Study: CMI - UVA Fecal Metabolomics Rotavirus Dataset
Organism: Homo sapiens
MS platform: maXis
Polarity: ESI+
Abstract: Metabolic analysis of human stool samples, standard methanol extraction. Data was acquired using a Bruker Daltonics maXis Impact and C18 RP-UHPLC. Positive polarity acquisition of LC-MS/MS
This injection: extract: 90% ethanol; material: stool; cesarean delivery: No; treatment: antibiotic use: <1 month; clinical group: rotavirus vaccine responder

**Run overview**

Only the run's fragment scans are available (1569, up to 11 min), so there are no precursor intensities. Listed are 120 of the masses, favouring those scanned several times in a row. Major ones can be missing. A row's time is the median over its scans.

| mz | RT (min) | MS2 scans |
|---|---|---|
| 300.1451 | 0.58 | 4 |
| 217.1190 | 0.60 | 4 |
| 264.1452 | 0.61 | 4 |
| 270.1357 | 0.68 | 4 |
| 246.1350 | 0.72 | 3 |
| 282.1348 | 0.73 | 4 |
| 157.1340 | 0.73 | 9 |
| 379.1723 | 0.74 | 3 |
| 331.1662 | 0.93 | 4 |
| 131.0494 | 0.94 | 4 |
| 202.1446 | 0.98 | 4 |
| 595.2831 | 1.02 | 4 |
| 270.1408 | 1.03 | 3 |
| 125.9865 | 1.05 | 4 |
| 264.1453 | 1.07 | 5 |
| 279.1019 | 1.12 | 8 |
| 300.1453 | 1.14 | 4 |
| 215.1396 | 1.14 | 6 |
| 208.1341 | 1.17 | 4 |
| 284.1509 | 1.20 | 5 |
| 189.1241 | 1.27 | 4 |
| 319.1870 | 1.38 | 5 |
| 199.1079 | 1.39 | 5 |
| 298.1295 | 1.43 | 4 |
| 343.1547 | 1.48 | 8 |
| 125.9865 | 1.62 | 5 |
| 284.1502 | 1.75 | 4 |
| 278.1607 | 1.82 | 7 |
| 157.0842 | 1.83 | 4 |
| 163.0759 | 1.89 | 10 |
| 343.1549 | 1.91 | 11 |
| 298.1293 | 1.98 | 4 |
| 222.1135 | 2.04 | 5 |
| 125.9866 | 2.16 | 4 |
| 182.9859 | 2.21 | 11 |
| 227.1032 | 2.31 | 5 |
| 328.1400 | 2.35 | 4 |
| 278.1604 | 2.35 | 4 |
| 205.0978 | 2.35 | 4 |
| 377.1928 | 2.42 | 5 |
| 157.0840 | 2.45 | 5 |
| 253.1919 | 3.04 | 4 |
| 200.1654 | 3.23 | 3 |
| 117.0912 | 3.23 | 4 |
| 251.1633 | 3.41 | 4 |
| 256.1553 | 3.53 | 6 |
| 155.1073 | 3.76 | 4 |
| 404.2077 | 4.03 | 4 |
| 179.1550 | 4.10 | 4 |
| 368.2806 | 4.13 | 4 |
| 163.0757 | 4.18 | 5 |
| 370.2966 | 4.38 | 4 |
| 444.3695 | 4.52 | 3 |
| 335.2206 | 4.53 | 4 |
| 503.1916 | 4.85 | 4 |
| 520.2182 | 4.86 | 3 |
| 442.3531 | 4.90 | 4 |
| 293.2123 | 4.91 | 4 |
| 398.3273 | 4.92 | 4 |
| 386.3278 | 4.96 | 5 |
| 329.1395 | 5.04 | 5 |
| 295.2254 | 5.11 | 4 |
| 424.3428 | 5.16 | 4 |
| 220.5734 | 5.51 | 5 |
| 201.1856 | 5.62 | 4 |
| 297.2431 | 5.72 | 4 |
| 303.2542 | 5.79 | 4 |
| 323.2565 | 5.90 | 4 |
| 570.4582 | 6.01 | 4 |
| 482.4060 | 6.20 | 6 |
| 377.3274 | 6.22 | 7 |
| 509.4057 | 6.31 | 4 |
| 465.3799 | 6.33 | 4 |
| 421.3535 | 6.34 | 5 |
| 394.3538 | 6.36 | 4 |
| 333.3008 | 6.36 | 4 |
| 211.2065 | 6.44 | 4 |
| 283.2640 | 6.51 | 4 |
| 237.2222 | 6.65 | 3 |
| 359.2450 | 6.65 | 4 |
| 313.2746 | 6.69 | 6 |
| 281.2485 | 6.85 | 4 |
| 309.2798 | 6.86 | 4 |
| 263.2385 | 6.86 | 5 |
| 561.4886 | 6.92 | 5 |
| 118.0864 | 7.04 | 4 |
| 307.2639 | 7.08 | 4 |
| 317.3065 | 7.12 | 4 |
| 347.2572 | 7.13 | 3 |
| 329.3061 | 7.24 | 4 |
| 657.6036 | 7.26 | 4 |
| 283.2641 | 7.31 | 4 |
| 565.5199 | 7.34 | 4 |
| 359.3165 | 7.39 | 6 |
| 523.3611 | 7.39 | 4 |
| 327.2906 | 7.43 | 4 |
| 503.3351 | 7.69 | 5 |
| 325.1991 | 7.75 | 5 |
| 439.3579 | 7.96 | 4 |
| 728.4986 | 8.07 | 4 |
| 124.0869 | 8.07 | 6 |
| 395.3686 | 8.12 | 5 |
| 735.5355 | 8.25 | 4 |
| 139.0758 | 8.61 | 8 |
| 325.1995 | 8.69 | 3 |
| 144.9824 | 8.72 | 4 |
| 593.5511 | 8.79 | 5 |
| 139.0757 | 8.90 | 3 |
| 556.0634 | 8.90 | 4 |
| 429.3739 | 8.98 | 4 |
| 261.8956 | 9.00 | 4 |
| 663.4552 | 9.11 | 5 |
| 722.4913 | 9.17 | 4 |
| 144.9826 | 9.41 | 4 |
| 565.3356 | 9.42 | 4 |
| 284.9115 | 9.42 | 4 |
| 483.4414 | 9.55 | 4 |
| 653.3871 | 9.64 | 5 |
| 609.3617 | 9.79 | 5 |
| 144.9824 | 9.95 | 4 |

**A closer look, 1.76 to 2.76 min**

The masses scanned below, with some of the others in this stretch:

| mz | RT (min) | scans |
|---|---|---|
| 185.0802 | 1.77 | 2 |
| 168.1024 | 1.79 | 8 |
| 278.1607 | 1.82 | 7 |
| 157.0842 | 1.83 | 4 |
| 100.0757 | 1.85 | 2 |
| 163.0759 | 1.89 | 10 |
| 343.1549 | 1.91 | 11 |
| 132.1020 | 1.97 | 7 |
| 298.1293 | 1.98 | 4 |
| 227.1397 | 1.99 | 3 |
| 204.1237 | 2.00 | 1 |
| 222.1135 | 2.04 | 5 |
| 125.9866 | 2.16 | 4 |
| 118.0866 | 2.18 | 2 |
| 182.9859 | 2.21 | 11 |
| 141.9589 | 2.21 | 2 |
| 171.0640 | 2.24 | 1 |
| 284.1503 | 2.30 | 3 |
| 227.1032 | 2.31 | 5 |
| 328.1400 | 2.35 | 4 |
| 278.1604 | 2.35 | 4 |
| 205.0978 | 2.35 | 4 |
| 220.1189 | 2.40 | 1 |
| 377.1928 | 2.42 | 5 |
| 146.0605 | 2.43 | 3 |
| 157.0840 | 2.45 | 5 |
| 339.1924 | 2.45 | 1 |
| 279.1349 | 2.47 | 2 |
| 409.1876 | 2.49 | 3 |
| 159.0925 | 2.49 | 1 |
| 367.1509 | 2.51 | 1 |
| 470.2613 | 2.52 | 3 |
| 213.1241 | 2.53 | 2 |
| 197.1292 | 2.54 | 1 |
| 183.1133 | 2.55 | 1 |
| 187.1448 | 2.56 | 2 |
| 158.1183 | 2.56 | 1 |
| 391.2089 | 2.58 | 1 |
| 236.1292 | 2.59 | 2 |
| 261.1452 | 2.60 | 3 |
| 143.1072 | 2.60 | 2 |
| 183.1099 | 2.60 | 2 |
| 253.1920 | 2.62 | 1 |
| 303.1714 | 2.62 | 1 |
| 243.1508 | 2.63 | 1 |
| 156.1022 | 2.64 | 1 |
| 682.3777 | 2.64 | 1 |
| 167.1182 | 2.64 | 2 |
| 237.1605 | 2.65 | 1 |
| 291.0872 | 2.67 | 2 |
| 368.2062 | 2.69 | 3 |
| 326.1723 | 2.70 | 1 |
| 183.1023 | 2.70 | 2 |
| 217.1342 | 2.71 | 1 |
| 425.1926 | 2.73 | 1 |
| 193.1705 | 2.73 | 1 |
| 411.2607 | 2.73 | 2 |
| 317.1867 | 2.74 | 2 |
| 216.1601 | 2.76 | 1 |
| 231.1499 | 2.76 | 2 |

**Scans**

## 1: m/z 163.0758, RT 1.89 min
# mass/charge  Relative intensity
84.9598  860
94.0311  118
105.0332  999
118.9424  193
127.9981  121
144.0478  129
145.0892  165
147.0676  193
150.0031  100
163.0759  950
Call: Ion formula C10H11O2+; adduct and structure open. Possibly formed in the source.

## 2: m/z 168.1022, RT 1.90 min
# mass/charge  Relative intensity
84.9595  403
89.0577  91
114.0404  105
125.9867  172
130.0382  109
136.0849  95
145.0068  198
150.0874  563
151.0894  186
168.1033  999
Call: C9H14NO2+; most likely C9H13NO2 as [M+H]+. No structure assigned. Much of the strong signal is not assigned to this ion.

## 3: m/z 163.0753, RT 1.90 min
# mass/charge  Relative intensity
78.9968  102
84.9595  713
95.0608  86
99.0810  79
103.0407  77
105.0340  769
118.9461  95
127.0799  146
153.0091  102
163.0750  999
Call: Ion formula C10H11O2+; adduct and structure open. Possibly formed in the source.

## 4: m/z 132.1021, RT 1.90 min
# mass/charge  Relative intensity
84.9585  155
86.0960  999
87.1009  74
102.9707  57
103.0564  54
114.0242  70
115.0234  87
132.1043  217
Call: C6H14NO2+; most likely C6H13NO2 as [M+H]+. No structure assigned. Confidence 0.92. Class: Carboxylic acids and derivatives. This scan alone may not settle the call.
Ranked candidates for C6H13NO2 [M+H]+: 0.43 Leucine, CC(C)CC(N)C(=O)O | 0.07 Isoleucine, CCC(C)C(N)C(=O)O | 0.50 other
Peak assignments: 86.0960 = C5H12N+

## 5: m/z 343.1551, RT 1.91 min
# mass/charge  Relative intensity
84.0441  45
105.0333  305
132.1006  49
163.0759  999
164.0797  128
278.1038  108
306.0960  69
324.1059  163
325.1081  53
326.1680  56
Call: [M+H]+ of C20H22O5; best candidate, uncertain: Di(propylene glycol) dibenzoate, CC(COCC(C)OC(=O)c1ccccc1)OC(=O)c1ccccc1. Confidence 0.61. Class: Benzene and substituted derivatives.
Ranked candidates for C20H22O5 [M+H]+: 0.61 Di(propylene glycol) dibenzoate, CC(COCC(C)OC(=O)c1ccccc1)OC(=O)c1ccccc1 | 0.08 2-(2-benzoyloxypropoxy)propyl benzoate, CC(COC(=O)c1ccccc1)OCC(C)OC(=O)c1ccccc1 | 0.06 3-(3-benzoyloxypropoxy)propyl benzoate, O=C(OCCCOCCCOC(=O)c1ccccc1)c1ccccc1 | 0.25 other
Peak assignments: 163.0759 = C10H11O2+ | 105.0333 = C7H5O+

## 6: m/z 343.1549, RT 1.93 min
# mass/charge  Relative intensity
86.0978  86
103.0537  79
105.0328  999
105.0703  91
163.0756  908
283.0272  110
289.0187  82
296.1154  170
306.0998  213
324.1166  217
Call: [M+H]+ of C20H22O5; probably Di(propylene glycol) dibenzoate, CC(COCC(C)OC(=O)c1ccccc1)OC(=O)c1ccccc1 or a near isomer. Confidence 0.74. Class: Benzene and substituted derivatives.
Ranked candidates for C20H22O5 [M+H]+: 0.40 Di(propylene glycol) dibenzoate, CC(COCC(C)OC(=O)c1ccccc1)OC(=O)c1ccccc1 | 0.25 2-(2-benzoyloxypropoxy)propyl benzoate, CC(COC(=O)c1ccccc1)OCC(C)OC(=O)c1ccccc1 | 0.08 3-(3-benzoyloxypropoxy)propyl benzoate, O=C(OCCCOCCCOC(=O)c1ccccc1)c1ccccc1 | 0.05 3-(2-benzoyloxypropoxy)propyl benzoate, CC(COCCCOC(=O)c1ccccc1)OC(=O)c1ccccc1 | 0.22 other
Peak assignments: 163.0756 = C10H11O2+ | 105.0703 = C8H9+ | 105.0328 = C7H5O+ | 103.0537 = C8H7+

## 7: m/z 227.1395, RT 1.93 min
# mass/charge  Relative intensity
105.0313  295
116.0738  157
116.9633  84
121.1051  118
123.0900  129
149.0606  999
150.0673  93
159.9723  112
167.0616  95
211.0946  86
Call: [M+H]+ of C11H18N2O3; best candidate, uncertain: pentobarbital, CCCC(C)C1(CC)C(=O)NC(=O)NC1=O. Confidence 0.56. Class: Benzene and substituted derivatives.
Ranked candidates for C11H18N2O3 [M+H]+: 0.56 pentobarbital, CCCC(C)C1(CC)C(=O)NC(=O)NC1=O | 0.44 other
Peak assignments: 149.0606 = C9H9O2+

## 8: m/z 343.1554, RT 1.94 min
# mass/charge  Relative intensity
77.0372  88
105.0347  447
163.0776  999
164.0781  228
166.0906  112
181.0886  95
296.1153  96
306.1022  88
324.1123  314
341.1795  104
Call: Ion formula C20H23O5+; adduct and structure open. Much of the strong signal is not assigned to this ion.

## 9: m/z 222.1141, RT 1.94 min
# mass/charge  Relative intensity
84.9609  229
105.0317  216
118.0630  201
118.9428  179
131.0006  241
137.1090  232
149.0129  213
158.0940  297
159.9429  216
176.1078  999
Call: Tentative composition C12H16NO3+. This scan alone may not settle the call. Much of the strong signal is not assigned to this ion.

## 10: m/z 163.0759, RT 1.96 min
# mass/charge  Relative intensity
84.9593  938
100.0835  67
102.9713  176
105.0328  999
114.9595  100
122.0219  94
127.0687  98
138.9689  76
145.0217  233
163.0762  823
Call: Ion formula C10H11O2+; adduct and structure open. Possibly formed in the source.

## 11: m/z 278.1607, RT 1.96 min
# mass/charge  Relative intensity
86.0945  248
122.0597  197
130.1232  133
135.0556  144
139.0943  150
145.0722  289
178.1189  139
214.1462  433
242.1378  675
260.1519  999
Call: Ion formula C12H24NO6+; adduct and structure open. This scan alone may not settle the call.

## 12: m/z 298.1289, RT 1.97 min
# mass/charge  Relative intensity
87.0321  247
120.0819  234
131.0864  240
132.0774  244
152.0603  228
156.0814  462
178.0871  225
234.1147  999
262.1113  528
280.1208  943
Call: Tentative composition C14H20NO6+.

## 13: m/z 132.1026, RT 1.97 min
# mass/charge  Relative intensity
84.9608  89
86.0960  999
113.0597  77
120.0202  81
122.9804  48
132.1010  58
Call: Tentatively Leucine, CC(C)CC(N)C(=O)O or a related isomer (C6H13NO2, [M+H]+). Confidence 0.61. Class: Carboxylic acids and derivatives.
Peak assignments: 132.1010 = precursor | 86.0960 = C5H12N+

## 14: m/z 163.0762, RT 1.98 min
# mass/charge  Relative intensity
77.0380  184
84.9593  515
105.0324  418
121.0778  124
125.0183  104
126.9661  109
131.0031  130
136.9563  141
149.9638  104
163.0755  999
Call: Ion formula C10H11O2+; adduct and structure open. This scan alone may not settle the call.

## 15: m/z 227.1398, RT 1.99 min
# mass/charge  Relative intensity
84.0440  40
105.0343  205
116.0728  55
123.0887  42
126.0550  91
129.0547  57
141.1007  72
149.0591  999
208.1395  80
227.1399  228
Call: Tentative composition C11H19N2O3+. Confidence 0.84. Class: Benzene and substituted derivatives.
Ranked candidates for C11H18N2O3 [M+H]+: 0.26 pentobarbital, CCCC(C)C1(CC)C(=O)NC(=O)NC1=O | 0.74 other
Peak assignments: 227.1399 = precursor | 149.0591 = C9H9O2+ | 129.0547 = C6H9O3+ | 126.0550 = C6H8NO2+ | 105.0343 = C7H5O+

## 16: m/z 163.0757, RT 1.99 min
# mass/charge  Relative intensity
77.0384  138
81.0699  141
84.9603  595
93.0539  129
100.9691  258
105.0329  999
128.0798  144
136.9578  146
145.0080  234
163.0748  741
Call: Ion formula C10H11O2+; adduct and structure open. Possibly formed in the source.

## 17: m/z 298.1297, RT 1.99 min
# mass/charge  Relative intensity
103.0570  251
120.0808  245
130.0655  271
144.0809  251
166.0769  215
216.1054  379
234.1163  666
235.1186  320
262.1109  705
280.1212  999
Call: Ion formula C14H20NO6+; adduct and structure open.

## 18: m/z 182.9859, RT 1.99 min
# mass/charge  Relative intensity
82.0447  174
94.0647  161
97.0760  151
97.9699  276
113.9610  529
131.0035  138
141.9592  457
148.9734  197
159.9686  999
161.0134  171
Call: Likely inorganic or metal-containing ion. Confidence 0.65.

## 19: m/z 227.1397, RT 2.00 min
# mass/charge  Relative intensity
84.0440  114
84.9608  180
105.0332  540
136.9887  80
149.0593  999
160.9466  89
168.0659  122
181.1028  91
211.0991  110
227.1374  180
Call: Tentative composition C11H19N2O3+. Confidence 0.86. Class: Benzene and substituted derivatives.
Ranked candidates for C11H18N2O3 [M+H]+: 0.29 pentobarbital, CCCC(C)C1(CC)C(=O)NC(=O)NC1=O | 0.71 other
Peak assignments: 227.1374 = precursor | 168.0659 = C8H10NO3+ | 149.0593 = C9H9O2+ | 105.0332 = C7H5O+ | 84.0440 = C4H6NO+

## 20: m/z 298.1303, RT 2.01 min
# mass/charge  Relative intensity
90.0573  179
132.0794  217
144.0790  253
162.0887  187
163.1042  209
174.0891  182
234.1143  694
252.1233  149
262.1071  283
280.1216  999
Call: Ion formula C14H20NO6+; adduct and structure open. This scan alone may not settle the call.

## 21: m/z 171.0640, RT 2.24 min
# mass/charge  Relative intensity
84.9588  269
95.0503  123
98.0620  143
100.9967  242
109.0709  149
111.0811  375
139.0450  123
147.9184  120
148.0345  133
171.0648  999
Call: Small ions: 111.0811 C7H11O+.

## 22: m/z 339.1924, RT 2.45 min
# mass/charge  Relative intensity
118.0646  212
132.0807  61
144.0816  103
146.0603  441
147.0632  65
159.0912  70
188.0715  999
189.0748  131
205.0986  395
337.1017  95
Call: Small ions: 159.0912 C10H11N2+, 132.0807 C9H10N+, 118.0646 C8H8N+.

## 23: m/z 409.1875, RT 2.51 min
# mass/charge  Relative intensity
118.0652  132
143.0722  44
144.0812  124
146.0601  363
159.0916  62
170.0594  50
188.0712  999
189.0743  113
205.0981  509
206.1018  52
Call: Ion formula C22H25N4O4+; adduct and structure open. Confidence 0.99. Class: Indoles and derivatives.
Peak assignments: 205.0981 = C11H13N2O2+ | 188.0712 = C11H10NO2+ | 170.0594 = C11H8NO+ | 159.0916 = C10H11N2+ | 146.0601 = C9H8NO+ | 144.0812 = C10H10N+ | 118.0652 = C8H8N+

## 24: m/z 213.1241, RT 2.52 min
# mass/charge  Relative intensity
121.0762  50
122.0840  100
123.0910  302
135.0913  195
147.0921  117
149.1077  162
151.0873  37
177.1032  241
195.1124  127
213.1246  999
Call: C10H17N2O3+; most likely C10H16N2O3 as [M+H]+. No structure assigned. Confidence 0.99. Class: Diazines.
Ranked candidates for C10H16N2O3 [M+H]+: 0.13 4-(5,6-dimethylpyrazin-2-yl)butane-1,2,3-triol, Cc1ncc(CC(O)C(O)CO)nc1C | 0.06 Cc1cnc(C)c(CC(O)C(O)CO)n1 (in silico) | 0.03 Cc1cnc(CC(O)C(O)CO)c(C)n1 (in silico) | 0.78 other
Peak assignments: 213.1246 = precursor | 195.1124 = C10H15N2O2+ | 177.1032 = C10H13N2O+ | 151.0873 = C8H11N2O+ | 149.1077 = C9H13N2+ | 147.0921 = C9H11N2+ | 135.0913 = C8H11N2+ | 123.0910 = C7H11N2+ | 122.0840 = C7H10N2+• | 121.0762 = C7H9N2+

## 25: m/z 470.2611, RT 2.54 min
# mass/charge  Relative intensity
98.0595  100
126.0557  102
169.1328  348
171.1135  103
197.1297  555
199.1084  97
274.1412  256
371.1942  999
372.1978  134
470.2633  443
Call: C21H36N5O7+; most likely C21H35N5O7 as [M+H]+. No structure assigned. Confidence 0.97. Class: Polypeptides.
Ranked candidates for C21H35N5O7 [M+H]+: 0.19 CC(C)C(N)C(=O)N1CCCC1C(=O)N1CCCC1C(=O)NC(C(=O)NCC(=O)O)C(C)O (in silico) | 0.81 other
Peak assignments: 470.2633 = precursor | 199.1084 = C9H15N2O3+ | 171.1135 = C8H15N2O2+ | 126.0557 = C6H8NO2+ | 98.0595 = C5H8NO+

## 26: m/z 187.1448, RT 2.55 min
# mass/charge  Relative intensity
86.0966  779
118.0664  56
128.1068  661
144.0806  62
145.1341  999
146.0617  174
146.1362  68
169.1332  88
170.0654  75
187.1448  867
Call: [M+H]+, C9H18N2O2, CC(=O)NCCCCCNC(C)=O, N-(5-acetamidopentyl)acetamide [level 2]. Class: Organic acids and derivatives > Carboxylic acids and derivatives.
Peak assignments: 187.1448 = precursor | 169.1332 = C9H17N2O+ | 145.1341 = C7H17N2O+ | 128.1068 = C7H14NO+ (*CCCCCNC(C)=O) | 86.0966 = C5H12N+

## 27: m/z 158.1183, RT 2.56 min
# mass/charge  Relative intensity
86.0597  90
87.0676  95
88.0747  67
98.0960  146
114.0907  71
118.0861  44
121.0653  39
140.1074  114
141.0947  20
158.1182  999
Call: C8H16NO2+; most likely C8H15NO2 as [M+H]+. No structure assigned. Confidence 0.80.
Peak assignments: 158.1182 = precursor | 140.1074 = C8H14NO+ | 118.0861 = C5H12NO2+ | 114.0907 = C6H12NO+ | 98.0960 = C6H12N+ | 86.0597 = C4H8NO+

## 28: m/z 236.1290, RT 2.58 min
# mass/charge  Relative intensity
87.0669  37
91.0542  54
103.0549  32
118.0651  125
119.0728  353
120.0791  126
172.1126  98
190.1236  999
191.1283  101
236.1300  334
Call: C13H18NO3+; most likely C13H17NO3 as [M+H]+. No structure assigned. Confidence 0.97. Class: Carboxylic acids and derivatives.
Ranked candidates for C13H17NO3 [M+H]+: 0.19 CC(=O)C(C)NC(Cc1ccccc1)C(=O)O (in silico) | 0.81 other
Peak assignments: 236.1300 = precursor | 190.1236 = C12H16NO+ | 172.1126 = C12H14N+ | 119.0728 = C8H9N+• | 118.0651 = C8H8N+ | 91.0542 = C7H7+

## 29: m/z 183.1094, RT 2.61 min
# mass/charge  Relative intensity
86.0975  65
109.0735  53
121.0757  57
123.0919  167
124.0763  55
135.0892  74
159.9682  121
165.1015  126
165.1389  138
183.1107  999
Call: No annotation.

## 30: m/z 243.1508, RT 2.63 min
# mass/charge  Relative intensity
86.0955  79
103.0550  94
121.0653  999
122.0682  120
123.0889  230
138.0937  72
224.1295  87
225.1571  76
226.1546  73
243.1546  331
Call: Tentative composition C15H19N2O+. The call may need more than this one scan. Confidence 0.66.
Peak assignments: 121.0653 = C8H9O+ | 103.0550 = C8H7+ | 86.0955 = C5H12N+

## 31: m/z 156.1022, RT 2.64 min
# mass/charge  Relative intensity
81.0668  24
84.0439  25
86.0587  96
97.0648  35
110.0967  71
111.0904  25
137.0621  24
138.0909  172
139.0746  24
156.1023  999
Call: Ion formula C8H14NO2+; adduct and structure open. Confidence 1.00.
Ranked candidates for C8H13NO2 [M+H]+: 0.21 Retronecine, OCC1=CCN2CCC(O)C12 | 0.79 other
Peak assignments: 156.1023 = precursor | 139.0746 = C8H11O2+ | 138.0909 = C8H12NO+ | 110.0967 = C7H12N+ | 97.0648 = C6H9O+ | 84.0439 = C4H6NO+

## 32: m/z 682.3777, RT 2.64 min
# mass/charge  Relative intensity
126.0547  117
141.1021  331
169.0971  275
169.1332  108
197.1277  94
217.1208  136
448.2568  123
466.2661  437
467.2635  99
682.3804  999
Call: Small ions: 169.0971 C8H13N2O2+, 141.1021 C7H13N2O+, 126.0547 C6H8NO2+.

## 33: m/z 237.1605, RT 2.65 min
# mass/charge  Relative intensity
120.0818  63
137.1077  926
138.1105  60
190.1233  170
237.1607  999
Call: Tentative composition C13H21N2O2+. Confidence 0.67.
Peak assignments: 237.1607 = precursor | 190.1233 = C12H16NO+ | 137.1077 = C8H13N2+ | 120.0818 = C8H10N+

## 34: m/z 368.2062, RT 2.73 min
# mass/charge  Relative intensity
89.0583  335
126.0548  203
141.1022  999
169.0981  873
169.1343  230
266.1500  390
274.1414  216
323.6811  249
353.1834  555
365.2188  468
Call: Small ions: 169.1343 C9H17N2O+, 141.1022 C7H13N2O+, 126.0548 C6H8NO2+.

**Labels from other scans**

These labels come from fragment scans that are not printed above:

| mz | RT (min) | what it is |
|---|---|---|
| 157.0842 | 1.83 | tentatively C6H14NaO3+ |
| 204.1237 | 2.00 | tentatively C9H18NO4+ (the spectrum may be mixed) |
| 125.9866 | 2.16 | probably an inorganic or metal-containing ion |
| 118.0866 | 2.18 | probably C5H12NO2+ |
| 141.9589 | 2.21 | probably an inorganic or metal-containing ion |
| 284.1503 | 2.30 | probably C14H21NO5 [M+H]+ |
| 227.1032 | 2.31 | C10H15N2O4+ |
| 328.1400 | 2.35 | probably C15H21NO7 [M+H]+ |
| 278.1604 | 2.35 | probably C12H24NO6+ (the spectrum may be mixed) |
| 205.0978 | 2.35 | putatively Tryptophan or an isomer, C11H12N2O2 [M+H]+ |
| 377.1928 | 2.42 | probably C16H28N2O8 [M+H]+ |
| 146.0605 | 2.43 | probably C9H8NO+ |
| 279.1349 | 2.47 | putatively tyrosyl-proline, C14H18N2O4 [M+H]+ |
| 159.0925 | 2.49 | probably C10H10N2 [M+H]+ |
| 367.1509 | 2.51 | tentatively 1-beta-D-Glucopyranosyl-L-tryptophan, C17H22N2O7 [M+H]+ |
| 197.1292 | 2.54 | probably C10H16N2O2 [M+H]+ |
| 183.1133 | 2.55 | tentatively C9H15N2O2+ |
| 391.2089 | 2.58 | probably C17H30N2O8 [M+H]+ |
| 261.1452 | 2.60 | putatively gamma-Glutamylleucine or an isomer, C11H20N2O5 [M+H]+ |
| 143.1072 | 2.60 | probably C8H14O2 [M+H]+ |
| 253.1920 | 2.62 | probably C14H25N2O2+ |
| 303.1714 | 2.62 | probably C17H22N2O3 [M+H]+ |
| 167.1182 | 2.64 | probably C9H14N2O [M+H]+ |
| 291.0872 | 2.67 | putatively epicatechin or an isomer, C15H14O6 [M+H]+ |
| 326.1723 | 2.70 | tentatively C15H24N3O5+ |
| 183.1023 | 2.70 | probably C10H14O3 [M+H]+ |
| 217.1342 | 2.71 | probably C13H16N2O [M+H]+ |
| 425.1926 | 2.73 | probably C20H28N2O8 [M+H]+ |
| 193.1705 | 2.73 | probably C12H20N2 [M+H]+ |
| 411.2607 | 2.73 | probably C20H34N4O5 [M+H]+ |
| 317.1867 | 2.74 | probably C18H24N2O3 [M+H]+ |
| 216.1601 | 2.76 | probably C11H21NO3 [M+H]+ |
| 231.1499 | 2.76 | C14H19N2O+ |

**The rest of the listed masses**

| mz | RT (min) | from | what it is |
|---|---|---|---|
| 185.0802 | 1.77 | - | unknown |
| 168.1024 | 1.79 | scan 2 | probably C9H13NO2 [M+H]+ (the spectrum may be mixed) |
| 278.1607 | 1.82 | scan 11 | probably C12H24NO6+ |
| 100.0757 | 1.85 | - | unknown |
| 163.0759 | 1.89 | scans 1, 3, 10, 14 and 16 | probably C10H11O2+ |
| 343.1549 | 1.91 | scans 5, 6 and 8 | likely Di(propylene glycol) dibenzoate or an isomer, C20H22O5 [M+H]+, usually a lab contaminant |
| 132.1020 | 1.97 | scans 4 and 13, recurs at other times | tentatively Leucine or an isomer, C6H13NO2 [M+H]+ (perhaps background, or a peak's tail) |
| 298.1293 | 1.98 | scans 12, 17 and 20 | tentatively C14H20NO6+ |
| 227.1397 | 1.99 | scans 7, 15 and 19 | tentatively pentobarbital, C11H18N2O3 [M+H]+ |
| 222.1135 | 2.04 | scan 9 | tentatively C12H16NO3+ (the spectrum may be mixed) |
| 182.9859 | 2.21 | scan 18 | probably an inorganic or metal-containing ion |
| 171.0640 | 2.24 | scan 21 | unknown |
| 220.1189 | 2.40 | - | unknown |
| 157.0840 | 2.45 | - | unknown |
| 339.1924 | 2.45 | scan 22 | unknown |
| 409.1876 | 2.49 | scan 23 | C22H25N4O4+ |
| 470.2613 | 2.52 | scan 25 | probably C21H35N5O7 [M+H]+ |
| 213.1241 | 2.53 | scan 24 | probably C10H16N2O3 [M+H]+ |
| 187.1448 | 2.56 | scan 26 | putatively N-(5-acetamidopentyl)acetamide, C9H18N2O2 [M+H]+ |
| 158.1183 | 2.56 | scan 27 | probably C8H15NO2 [M+H]+ |
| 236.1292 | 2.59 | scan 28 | probably C13H17NO3 [M+H]+ |
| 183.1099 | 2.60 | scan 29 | unknown |
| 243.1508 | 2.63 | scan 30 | tentatively C15H19N2O+ |
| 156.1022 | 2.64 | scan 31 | C8H14NO2+ |
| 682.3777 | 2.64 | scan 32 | unknown |
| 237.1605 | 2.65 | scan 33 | tentatively C13H21N2O2+ |
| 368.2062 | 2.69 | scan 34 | unknown |